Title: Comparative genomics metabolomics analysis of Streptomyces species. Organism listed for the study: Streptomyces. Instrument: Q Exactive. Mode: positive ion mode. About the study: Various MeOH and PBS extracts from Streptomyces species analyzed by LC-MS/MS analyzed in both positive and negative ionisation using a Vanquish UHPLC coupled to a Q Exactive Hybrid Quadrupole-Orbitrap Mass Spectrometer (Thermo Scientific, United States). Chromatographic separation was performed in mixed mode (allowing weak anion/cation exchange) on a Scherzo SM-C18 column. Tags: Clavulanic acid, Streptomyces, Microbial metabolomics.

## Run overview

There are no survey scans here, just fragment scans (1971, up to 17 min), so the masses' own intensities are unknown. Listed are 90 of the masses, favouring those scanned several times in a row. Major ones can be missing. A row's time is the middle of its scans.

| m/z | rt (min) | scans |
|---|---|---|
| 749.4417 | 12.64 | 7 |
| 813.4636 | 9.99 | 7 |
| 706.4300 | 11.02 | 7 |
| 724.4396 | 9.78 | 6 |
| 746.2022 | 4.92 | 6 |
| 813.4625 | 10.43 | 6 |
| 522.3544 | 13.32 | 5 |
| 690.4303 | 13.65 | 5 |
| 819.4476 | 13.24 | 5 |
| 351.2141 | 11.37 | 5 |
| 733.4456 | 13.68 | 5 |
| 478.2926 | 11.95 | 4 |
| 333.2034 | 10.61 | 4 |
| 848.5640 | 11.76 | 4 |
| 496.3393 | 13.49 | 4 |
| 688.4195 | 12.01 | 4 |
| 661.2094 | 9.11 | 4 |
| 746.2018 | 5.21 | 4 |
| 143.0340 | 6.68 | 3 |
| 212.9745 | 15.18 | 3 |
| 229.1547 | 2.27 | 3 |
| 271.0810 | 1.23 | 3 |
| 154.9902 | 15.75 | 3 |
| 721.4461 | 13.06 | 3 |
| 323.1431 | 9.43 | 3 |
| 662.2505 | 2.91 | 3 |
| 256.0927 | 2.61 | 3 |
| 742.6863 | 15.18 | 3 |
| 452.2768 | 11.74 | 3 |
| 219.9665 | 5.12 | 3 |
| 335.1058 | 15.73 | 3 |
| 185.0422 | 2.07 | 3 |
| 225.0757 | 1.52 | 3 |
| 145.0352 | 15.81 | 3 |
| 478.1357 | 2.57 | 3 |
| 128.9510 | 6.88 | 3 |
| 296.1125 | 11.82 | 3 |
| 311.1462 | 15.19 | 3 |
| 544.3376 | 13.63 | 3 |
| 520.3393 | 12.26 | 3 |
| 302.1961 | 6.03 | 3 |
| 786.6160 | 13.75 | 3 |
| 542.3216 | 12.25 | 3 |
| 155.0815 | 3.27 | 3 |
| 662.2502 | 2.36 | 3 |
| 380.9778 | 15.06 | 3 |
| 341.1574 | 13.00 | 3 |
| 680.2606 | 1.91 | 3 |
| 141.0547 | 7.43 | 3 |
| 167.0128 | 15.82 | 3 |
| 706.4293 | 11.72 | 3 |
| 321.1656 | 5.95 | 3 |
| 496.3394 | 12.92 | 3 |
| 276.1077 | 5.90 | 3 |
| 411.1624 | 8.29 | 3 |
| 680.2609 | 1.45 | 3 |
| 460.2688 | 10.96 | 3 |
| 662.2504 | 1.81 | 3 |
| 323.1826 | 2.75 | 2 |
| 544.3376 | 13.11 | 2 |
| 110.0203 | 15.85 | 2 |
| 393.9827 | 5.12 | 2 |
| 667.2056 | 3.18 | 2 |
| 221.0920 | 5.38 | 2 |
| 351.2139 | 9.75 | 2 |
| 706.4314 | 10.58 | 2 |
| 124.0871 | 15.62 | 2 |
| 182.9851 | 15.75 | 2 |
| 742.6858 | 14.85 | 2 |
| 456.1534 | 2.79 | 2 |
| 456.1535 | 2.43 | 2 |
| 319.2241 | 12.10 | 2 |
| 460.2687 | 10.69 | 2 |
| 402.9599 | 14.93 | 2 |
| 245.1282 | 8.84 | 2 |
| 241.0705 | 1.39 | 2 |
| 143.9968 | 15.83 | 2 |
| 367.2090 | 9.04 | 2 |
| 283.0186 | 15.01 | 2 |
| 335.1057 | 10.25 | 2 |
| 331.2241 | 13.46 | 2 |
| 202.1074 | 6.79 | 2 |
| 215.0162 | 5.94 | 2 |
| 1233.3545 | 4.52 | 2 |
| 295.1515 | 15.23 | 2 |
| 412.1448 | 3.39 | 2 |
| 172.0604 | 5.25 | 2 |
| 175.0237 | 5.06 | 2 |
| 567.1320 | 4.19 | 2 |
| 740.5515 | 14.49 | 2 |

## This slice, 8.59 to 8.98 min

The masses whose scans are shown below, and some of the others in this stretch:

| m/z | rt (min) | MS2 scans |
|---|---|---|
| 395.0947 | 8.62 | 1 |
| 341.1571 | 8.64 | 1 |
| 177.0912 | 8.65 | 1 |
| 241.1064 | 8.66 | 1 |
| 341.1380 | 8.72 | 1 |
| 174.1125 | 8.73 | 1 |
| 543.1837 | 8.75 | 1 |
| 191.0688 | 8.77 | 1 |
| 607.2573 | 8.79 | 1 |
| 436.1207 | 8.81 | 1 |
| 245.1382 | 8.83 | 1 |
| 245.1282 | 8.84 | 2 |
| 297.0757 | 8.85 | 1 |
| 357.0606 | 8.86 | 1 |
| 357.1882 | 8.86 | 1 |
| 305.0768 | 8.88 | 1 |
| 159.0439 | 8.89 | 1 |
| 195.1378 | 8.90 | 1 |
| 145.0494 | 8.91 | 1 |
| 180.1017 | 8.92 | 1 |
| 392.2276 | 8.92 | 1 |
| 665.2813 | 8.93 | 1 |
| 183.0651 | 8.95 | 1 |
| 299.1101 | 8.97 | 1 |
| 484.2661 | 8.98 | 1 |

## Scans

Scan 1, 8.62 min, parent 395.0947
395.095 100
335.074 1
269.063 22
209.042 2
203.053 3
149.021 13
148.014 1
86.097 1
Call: C16H20NaO10+; most likely C16H20O10 as [M+Na]+. No structure assigned.
Assigned peaks: 149.021 = C6H6NaO3+; 203.053 = C6H12NaO6+; 209.042 = C8H10NaO5+; 269.063 = C10H14NaO7+; 395.095 = precursor
Chance of each structure for C16H20O10 [M+Na]+: 5% CC(=O)OCC1OC(Oc2c(C)occc2=O)C(O)C(OC(C)=O)C1O (in silico); 5% CC(=O)OCC1OC(Oc2c(C)occc2=O)C(O)C(O)C1OC(C)=O (in silico); 90% none of these

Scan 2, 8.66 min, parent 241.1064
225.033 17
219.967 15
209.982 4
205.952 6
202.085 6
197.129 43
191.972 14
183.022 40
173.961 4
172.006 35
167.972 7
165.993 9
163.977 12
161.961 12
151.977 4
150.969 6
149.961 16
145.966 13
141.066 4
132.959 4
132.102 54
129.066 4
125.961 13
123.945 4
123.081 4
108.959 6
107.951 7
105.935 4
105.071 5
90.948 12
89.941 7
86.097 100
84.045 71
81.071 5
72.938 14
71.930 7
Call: Low-mass fragments fit 132.102 C6H14NO2+, 86.097 C5H12N+, 84.045 C4H6NO+. Often a marker: 86.097 (leucine or isoleucine immonium), 84.045 (glutamate or glutamine fragment); isomers are possible.

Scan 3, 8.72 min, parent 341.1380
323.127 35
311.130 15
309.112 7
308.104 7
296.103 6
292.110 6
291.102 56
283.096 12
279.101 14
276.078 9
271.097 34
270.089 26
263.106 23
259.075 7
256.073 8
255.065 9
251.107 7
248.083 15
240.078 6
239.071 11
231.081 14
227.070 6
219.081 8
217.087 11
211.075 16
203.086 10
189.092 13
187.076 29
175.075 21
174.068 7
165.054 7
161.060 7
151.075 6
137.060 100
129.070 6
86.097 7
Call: Tentatively pinoresinol, COc1cc(C2OCC3C(c4ccc(O)c(OC)c4)OCC23)ccc1O (C20H22O6, [M+H-H2O]+).
Assigned peaks: 129.070 = C10H9+; 137.060 = C8H9O2+; 151.075 = C9H11O2+; 161.060 = C10H9O2+; 165.054 = C9H9O3+; 175.075 = C11H11O2+; 187.076 = C12H11O2+; 189.092 = C12H13O2+; 203.086 = C16H11+; 211.075 = C14H11O2+; 217.087 = C13H13O3+; 219.081 = C16H11O+; 227.070 = C14H11O3+; 231.081 = C17H11O+; 239.071 = C15H11O3+; 251.107 = C17H15O2+ (loss of C3H6O3); 255.065 = C15H11O4+ (loss of C5H10O); 259.075 = C18H11O2+; 270.089 = C16H14O4+•; 271.097 = C16H15O4+ (loss of C4H6O); 291.102 = C19H15O3+; 309.112 = C19H17O4+ (loss of CH4O)
Chance of each structure for C20H22O6 [M+H-H2O]+: 70% pinoresinol, COc1cc(C2OCC3C(c4ccc(O)c(OC)c4)OCC23)ccc1O; 8% COc1cc(C2c3cc(O)c(OC)cc3CC3C(O)OCC23)ccc1O; 7% COc1cc(C2c3cc(O)c(OC)cc3C(O)C3COCC23)ccc1O; 15% none of these

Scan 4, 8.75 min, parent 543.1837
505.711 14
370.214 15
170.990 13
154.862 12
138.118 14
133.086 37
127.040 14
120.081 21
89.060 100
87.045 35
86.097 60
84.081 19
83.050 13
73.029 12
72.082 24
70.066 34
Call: Low-mass fragments fit 133.086 C6H13O3+, 127.040 C6H7O3+, 120.081 C8H10N+, 89.060 C4H9O2+, 87.045 C4H7O2+, 86.097 C5H12N+, 84.081 C5H10N+, 83.050 C5H7O+, 73.029 C3H5O2+. Often a marker: 133.086 (polyethylene glycol unit), 120.081 (phenylalanine immonium), 89.060 (polyethylene glycol unit); isomers are possible.

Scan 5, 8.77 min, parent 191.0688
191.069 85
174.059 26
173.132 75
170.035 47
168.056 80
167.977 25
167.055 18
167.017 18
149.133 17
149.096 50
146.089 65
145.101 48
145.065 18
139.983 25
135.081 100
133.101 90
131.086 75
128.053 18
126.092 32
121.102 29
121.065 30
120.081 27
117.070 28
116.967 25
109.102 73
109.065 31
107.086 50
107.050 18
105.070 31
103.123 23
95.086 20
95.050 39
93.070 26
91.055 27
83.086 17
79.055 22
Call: Low-mass fragments fit 135.081 C9H11O+, 131.086 C10H11+, 121.065 C8H9O+, 117.070 C9H9+, 109.065 C7H9O+, 107.086 C8H11+, 107.050 C7H7O+, 105.070 C8H9+, 95.050 C6H7O+, 93.070 C7H9+, 91.055 C7H7+, 83.086 C6H11+, 79.055 C6H7+. Often a marker: 91.055 (benzyl or tropylium); isomers are possible.

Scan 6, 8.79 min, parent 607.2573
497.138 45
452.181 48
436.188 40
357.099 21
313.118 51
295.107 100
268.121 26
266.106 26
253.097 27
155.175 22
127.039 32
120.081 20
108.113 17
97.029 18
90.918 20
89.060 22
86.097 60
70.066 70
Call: Low-mass fragments fit 127.039 C6H7O3+, 89.060 C4H9O2+, 86.097 C5H12N+. Often a marker: 89.060 (polyethylene glycol unit), 86.097 (leucine or isoleucine immonium); isomers are possible.

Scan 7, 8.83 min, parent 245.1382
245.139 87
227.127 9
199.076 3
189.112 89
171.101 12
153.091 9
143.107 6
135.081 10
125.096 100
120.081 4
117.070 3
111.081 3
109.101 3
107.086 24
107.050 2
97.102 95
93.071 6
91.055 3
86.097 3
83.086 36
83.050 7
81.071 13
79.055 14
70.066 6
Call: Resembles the [M+H]+ spectrum of Diethyl 2-methyl-3-oxosuccinate (CCOC(=O)C(=O)C(C)C(=O)OCC, m/z 203.0914); the precursor differs by +C3H6. Formula C12H20O5, [M+H]+. Treat the relationship as a lead only.
Assigned peaks: 79.055 = C6H7+; 81.071 = C6H9+; 83.086 = C6H11+; 93.071 = C7H9+; 97.102 = C7H13+; 107.086 = C8H11+; 109.101 = C8H13+; 111.081 = C7H11O+; 125.096 = C8H13O+; 135.081 = C9H11O+; 153.091 = C9H13O2+ (loss of C3H8O3); 171.101 = C9H15O3+ (loss of C3H6O2); 189.112 = C9H17O4+ (loss of C3H4O); 245.139 = precursor

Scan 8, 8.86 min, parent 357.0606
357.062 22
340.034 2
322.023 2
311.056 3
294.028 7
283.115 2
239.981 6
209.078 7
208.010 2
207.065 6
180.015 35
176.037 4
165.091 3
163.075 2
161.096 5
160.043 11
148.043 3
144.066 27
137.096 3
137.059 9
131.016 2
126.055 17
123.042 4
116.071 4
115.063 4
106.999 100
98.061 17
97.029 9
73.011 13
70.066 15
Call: C11H21N2O5S3+; most likely C11H20N2O5S3 as [M+H]+. No structure assigned. Class: Carboxylic acids and derivatives.
Assigned peaks: 70.066 = C4H8N+; 73.011 = C3H5S+; 97.029 = C5H5O2+; 98.061 = C5H8NO+; 116.071 = C5H10NO2+; 126.055 = C6H8NO2+; 137.059 = C8H9O2+; 144.066 = C6H10NO3+; 160.043 = C6H10NO2S+; 161.096 = C11H13O+; 180.015 = C5H10NO2S2+; 209.078 = C7H17N2OS2+; 357.062 = precursor
Chance of each structure for C11H20N2O5S3 [M+H]+: 21% CC(C)(SSSC(C)(C)C(NC=O)C(=O)O)C(N)C(=O)O (in silico); 79% none of these

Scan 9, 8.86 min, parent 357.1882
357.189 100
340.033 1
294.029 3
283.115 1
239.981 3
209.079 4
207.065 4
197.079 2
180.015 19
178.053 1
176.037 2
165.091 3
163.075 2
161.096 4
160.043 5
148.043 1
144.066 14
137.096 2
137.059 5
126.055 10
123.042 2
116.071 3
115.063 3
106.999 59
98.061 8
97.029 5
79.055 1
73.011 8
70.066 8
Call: Low-mass fragments fit 161.096 C11H13O+, 144.066 C6H10NO3+, 126.055 C6H8NO2+, 98.061 C5H8NO+, 97.029 C5H5O2+.

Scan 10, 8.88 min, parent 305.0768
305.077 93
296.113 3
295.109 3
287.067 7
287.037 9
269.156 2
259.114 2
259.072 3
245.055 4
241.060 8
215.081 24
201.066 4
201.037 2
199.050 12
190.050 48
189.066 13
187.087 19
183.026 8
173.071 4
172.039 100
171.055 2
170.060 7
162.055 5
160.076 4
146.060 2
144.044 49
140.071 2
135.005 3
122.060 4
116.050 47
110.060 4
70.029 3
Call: Tentatively 2-(2-oxo-1,2-dihydroquinoline-4-carboxamido)succinic acid, O=C(O)CC(NC(=O)c1cc(O)nc2ccccc12)C(=O)O or a related isomer (C14H12N2O6, [M+H]+). Class: Carboxylic acids and derivatives.
Assigned peaks: 116.050 = C8H6N+; 122.060 = C7H8NO+; 144.044 = C9H6NO+; 160.076 = C10H10NO+; 162.055 = C9H8NO2+; 170.060 = C11H8NO+; 172.039 = C10H6NO2+; 187.087 = C11H11N2O+; 189.066 = C10H9N2O2+; 190.050 = C10H8NO3+; 199.050 = C11H7N2O2+; 215.081 = C12H11N2O2+ (loss of C2H2O4); 245.055 = C12H9N2O4+ (loss of C2H4O2); 287.067 = C14H11N2O5+ (loss of H2O); 305.077 = precursor
Chance of each structure for C14H12N2O6 [M+H]+: 30% 2-(2-oxo-1,2-dihydroquinoline-4-carboxamido)succinic acid, O=C(O)CC(NC(=O)c1cc(O)nc2ccccc12)C(=O)O; 70% none of these

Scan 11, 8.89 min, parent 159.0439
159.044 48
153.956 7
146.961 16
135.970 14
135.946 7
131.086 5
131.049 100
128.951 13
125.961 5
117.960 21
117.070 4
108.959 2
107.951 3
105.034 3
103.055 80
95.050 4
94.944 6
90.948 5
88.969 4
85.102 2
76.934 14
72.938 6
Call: Ion formula C10H7O2+; adduct and structure open.
Assigned peaks: 103.055 = C8H7+ (loss of C2O2); 131.049 = C9H7O+ (loss of CO); 159.044 = precursor
Chance of each structure for C10H6O2 [M+H]+: 20% 1,2-Naphthoquinone, O=C1C=Cc2ccccc2C1=O; 7% 1,4-Naphthoquinone, O=C1C=CC(=O)c2ccccc21; 5% 3-methylideneindene-1,2-dione, C=C1C(=O)C(=O)c2ccccc21; 68% none of these

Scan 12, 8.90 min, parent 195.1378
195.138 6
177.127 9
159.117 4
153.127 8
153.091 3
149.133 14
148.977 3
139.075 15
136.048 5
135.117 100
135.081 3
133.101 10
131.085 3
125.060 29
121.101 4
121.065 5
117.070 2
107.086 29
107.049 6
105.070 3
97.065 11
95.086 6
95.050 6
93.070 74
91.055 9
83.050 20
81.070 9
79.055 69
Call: Ion formula C12H19O2+; adduct and structure open.
Assigned peaks: 79.055 = C6H7+; 81.070 = C6H9+; 83.050 = C5H7O+; 91.055 = C7H7+; 93.070 = C7H9+; 95.050 = C6H7O+; 95.086 = C7H11+; 97.065 = C6H9O+ (loss of C6H10O); 107.049 = C7H7O+ (loss of C5H12O); 107.086 = C8H11+ (loss of C4H8O2); 121.065 = C8H9O+ (loss of C4H10O); 121.101 = C9H13+ (loss of C3H6O2); 125.060 = C7H9O2+ (loss of C5H10); 133.101 = C10H13+ (loss of C2H6O2); 135.117 = C10H15+ (loss of C2H4O2); 139.075 = C8H11O2+ (loss of C4H8); 149.133 = C11H17+ (loss of CH2O2); 153.127 = C10H17O+ (loss of C2H2O); 177.127 = C12H17O+ (loss of H2O); 195.138 = precursor

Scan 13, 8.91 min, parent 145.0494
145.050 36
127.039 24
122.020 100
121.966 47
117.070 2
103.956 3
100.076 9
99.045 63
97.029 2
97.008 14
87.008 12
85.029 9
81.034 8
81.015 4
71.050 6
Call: Ion formula C6H9O4+; adduct and structure open. Some main peaks are unassigned, so the spectrum may be mixed.

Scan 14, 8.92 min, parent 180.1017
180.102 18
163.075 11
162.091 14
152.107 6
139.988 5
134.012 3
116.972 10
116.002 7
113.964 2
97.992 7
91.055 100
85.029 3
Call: C10H14NO2+; most likely C10H13NO2 as [M+H]+. No structure assigned.
Assigned peaks: 91.055 = C7H7+ (loss of C3H7NO2); 152.107 = C9H14NO+ (loss of CO); 162.091 = C10H12NO+ (loss of H2O); 163.075 = C10H11O2+ (loss of NH3); 180.102 = precursor
Chance of each structure for C10H13NO2 [M+H]+: 17% 2-(benzylamino)propanoic acid, CC(NCc1ccccc1)C(=O)O; 83% none of these

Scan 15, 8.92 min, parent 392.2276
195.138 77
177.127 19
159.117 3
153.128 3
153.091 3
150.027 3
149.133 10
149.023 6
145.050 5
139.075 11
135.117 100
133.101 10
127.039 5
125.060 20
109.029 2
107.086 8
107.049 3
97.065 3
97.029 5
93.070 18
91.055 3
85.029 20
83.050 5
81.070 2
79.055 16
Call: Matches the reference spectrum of 2-[2-[(Z)-pent-2-enyl]-3-[3,4,5-trihydroxy-6-(hydroxymethyl)oxan-2-yl]oxycyclopentyl]acetic acid. Formula C18H30O8, ion [M+NH4]+, structure CCC=CCC1C(CC(=O)O)CCC1OC1OC(CO)C(O)C(O)C1O. Stereochemistry is not determined. Class: Lipids and lipid-like molecules / Fatty Acyls.
Assigned peaks: 79.055 = C6H7+; 81.070 = C6H9+; 83.050 = C5H7O+; 85.029 = C4H5O2+; 91.055 = C7H7+; 93.070 = C7H9+; 97.029 = C5H5O2+; 97.065 = C6H9O+; 107.049 = C7H7O+; 107.086 = C8H11+; 109.029 = C6H5O2+; 125.060 = C7H9O2+; 127.039 = C6H7O3+; 133.101 = C10H13+; 135.117 = C10H15+; 139.075 = C8H11O2+; 145.050 = C6H9O4+; 149.133 = C11H17+; 153.091 = C9H13O2+; 153.128 = C10H17O+; 159.117 = C12H15+; 177.127 = C12H17O+; 195.138 = C12H19O2+

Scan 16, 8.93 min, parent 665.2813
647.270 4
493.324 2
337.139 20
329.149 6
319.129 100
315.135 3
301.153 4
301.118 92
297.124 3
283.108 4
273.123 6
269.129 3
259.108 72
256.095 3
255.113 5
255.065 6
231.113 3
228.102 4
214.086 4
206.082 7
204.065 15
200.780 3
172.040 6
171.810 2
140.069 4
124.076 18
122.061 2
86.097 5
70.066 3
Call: Level 4: C33H35F3N8O4 | [M+H]+.
Assigned peaks: 86.097 = C5H12N+; 124.076 = C7H10NO+; 172.040 = C10H6NO2+; 319.129 = C9H16FN8O4+

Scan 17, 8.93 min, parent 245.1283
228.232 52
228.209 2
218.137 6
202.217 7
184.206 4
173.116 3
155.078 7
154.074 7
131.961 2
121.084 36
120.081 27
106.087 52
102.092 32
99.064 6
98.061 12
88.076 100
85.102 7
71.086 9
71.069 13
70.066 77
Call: Tentatively cyclo(L-Phe-D-Pro), O=C1NC(Cc2ccccc2)C(=O)N2CCCC12 or a related isomer (C14H16N2O2, [M+H]+).
Assigned peaks: 70.066 = C4H8N+; 71.086 = C5H11+; 85.102 = C6H13+; 88.076 = C4H10NO+; 98.061 = C5H8NO+; 102.092 = C5H12NO+; 106.087 = C4H12NO2+; 120.081 = C8H10N+
Chance of each structure for C14H16N2O2 [M+H]+: 25% cyclo(L-Phe-D-Pro), O=C1NC(Cc2ccccc2)C(=O)N2CCCC12; 75% none of these

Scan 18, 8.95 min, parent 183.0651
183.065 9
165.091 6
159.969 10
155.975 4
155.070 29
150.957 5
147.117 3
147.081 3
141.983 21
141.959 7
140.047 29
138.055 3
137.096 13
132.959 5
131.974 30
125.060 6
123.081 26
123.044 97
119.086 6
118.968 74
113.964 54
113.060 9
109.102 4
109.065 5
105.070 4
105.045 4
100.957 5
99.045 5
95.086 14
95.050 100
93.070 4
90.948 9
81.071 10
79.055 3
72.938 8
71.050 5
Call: Tentatively Syringaldehyde, COc1cc(C=O)cc(OC)c1O or a related isomer (C9H10O4, [M+H]+).
Assigned peaks: 71.050 = C4H7O+; 81.071 = C6H9+; 95.050 = C6H7O+ (loss of C3H4O3); 95.086 = C7H11+ (loss of C2O4); 99.045 = C5H7O2+ (loss of C4H4O2); 109.065 = C7H9O+ (loss of C2H2O3); 113.060 = C6H9O2+ (loss of C3H2O2); 123.044 = C7H7O2+ (loss of C2H4O2); 125.060 = C7H9O2+ (loss of C2H2O2); 140.047 = C7H8O3+•; 155.070 = C8H11O3+ (loss of CO); 183.065 = precursor
Chance of each structure for C9H10O4 [M+H]+: 18% Syringaldehyde, COc1cc(C=O)cc(OC)c1O; 82% none of these

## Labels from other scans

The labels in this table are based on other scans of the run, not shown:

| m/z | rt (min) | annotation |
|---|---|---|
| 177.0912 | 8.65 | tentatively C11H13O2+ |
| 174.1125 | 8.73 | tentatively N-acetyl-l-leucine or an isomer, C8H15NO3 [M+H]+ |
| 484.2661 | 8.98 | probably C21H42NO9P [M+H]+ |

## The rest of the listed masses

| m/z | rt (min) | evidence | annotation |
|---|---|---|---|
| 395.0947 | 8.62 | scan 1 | probably C16H20O10 [M+Na]+ |
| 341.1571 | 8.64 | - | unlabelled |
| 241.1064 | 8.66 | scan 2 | unlabelled |
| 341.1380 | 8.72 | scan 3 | tentatively pinoresinol, C20H22O6 [M+H-H2O]+ |
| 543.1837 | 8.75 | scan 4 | unlabelled |
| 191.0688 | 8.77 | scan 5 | unlabelled |
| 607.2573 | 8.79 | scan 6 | unlabelled |
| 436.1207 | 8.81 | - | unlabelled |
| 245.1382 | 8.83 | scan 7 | probably C12H20O5 [M+H]+ |
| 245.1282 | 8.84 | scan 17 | tentatively cyclo(L-Phe-D-Pro) or an isomer, C14H16N2O2 [M+H]+ |
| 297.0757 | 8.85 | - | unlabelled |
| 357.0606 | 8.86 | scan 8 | probably C11H20N2O5S3 [M+H]+ |
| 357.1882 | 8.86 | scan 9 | unlabelled |
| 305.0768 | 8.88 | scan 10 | tentatively 2-(2-oxo-1,2-dihydroquinoline-4-carboxamido)succinic acid or an isomer, C14H12N2O6 [M+H]+ |
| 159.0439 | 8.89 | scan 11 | C10H7O2+ |
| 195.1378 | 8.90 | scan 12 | C12H19O2+ |
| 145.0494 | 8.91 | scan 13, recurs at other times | probably C6H9O4+ (the spectrum may be mixed) (perhaps background, or a peak's tail) |
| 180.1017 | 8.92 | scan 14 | probably C10H13NO2 [M+H]+ |
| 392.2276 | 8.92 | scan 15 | putatively 2-[2-[(Z)-pent-2-enyl]-3-[3,4,5-trihydroxy-6-(hydroxymethyl)oxan-2-yl]oxycyclopentyl]acetic acid or an isomer, C18H30O8 [M+NH4]+ |
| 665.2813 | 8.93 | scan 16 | probably C33H35F3N8O4 [M+H]+ |
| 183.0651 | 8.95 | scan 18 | tentatively Syringaldehyde or an isomer, C9H10O4 [M+H]+ |
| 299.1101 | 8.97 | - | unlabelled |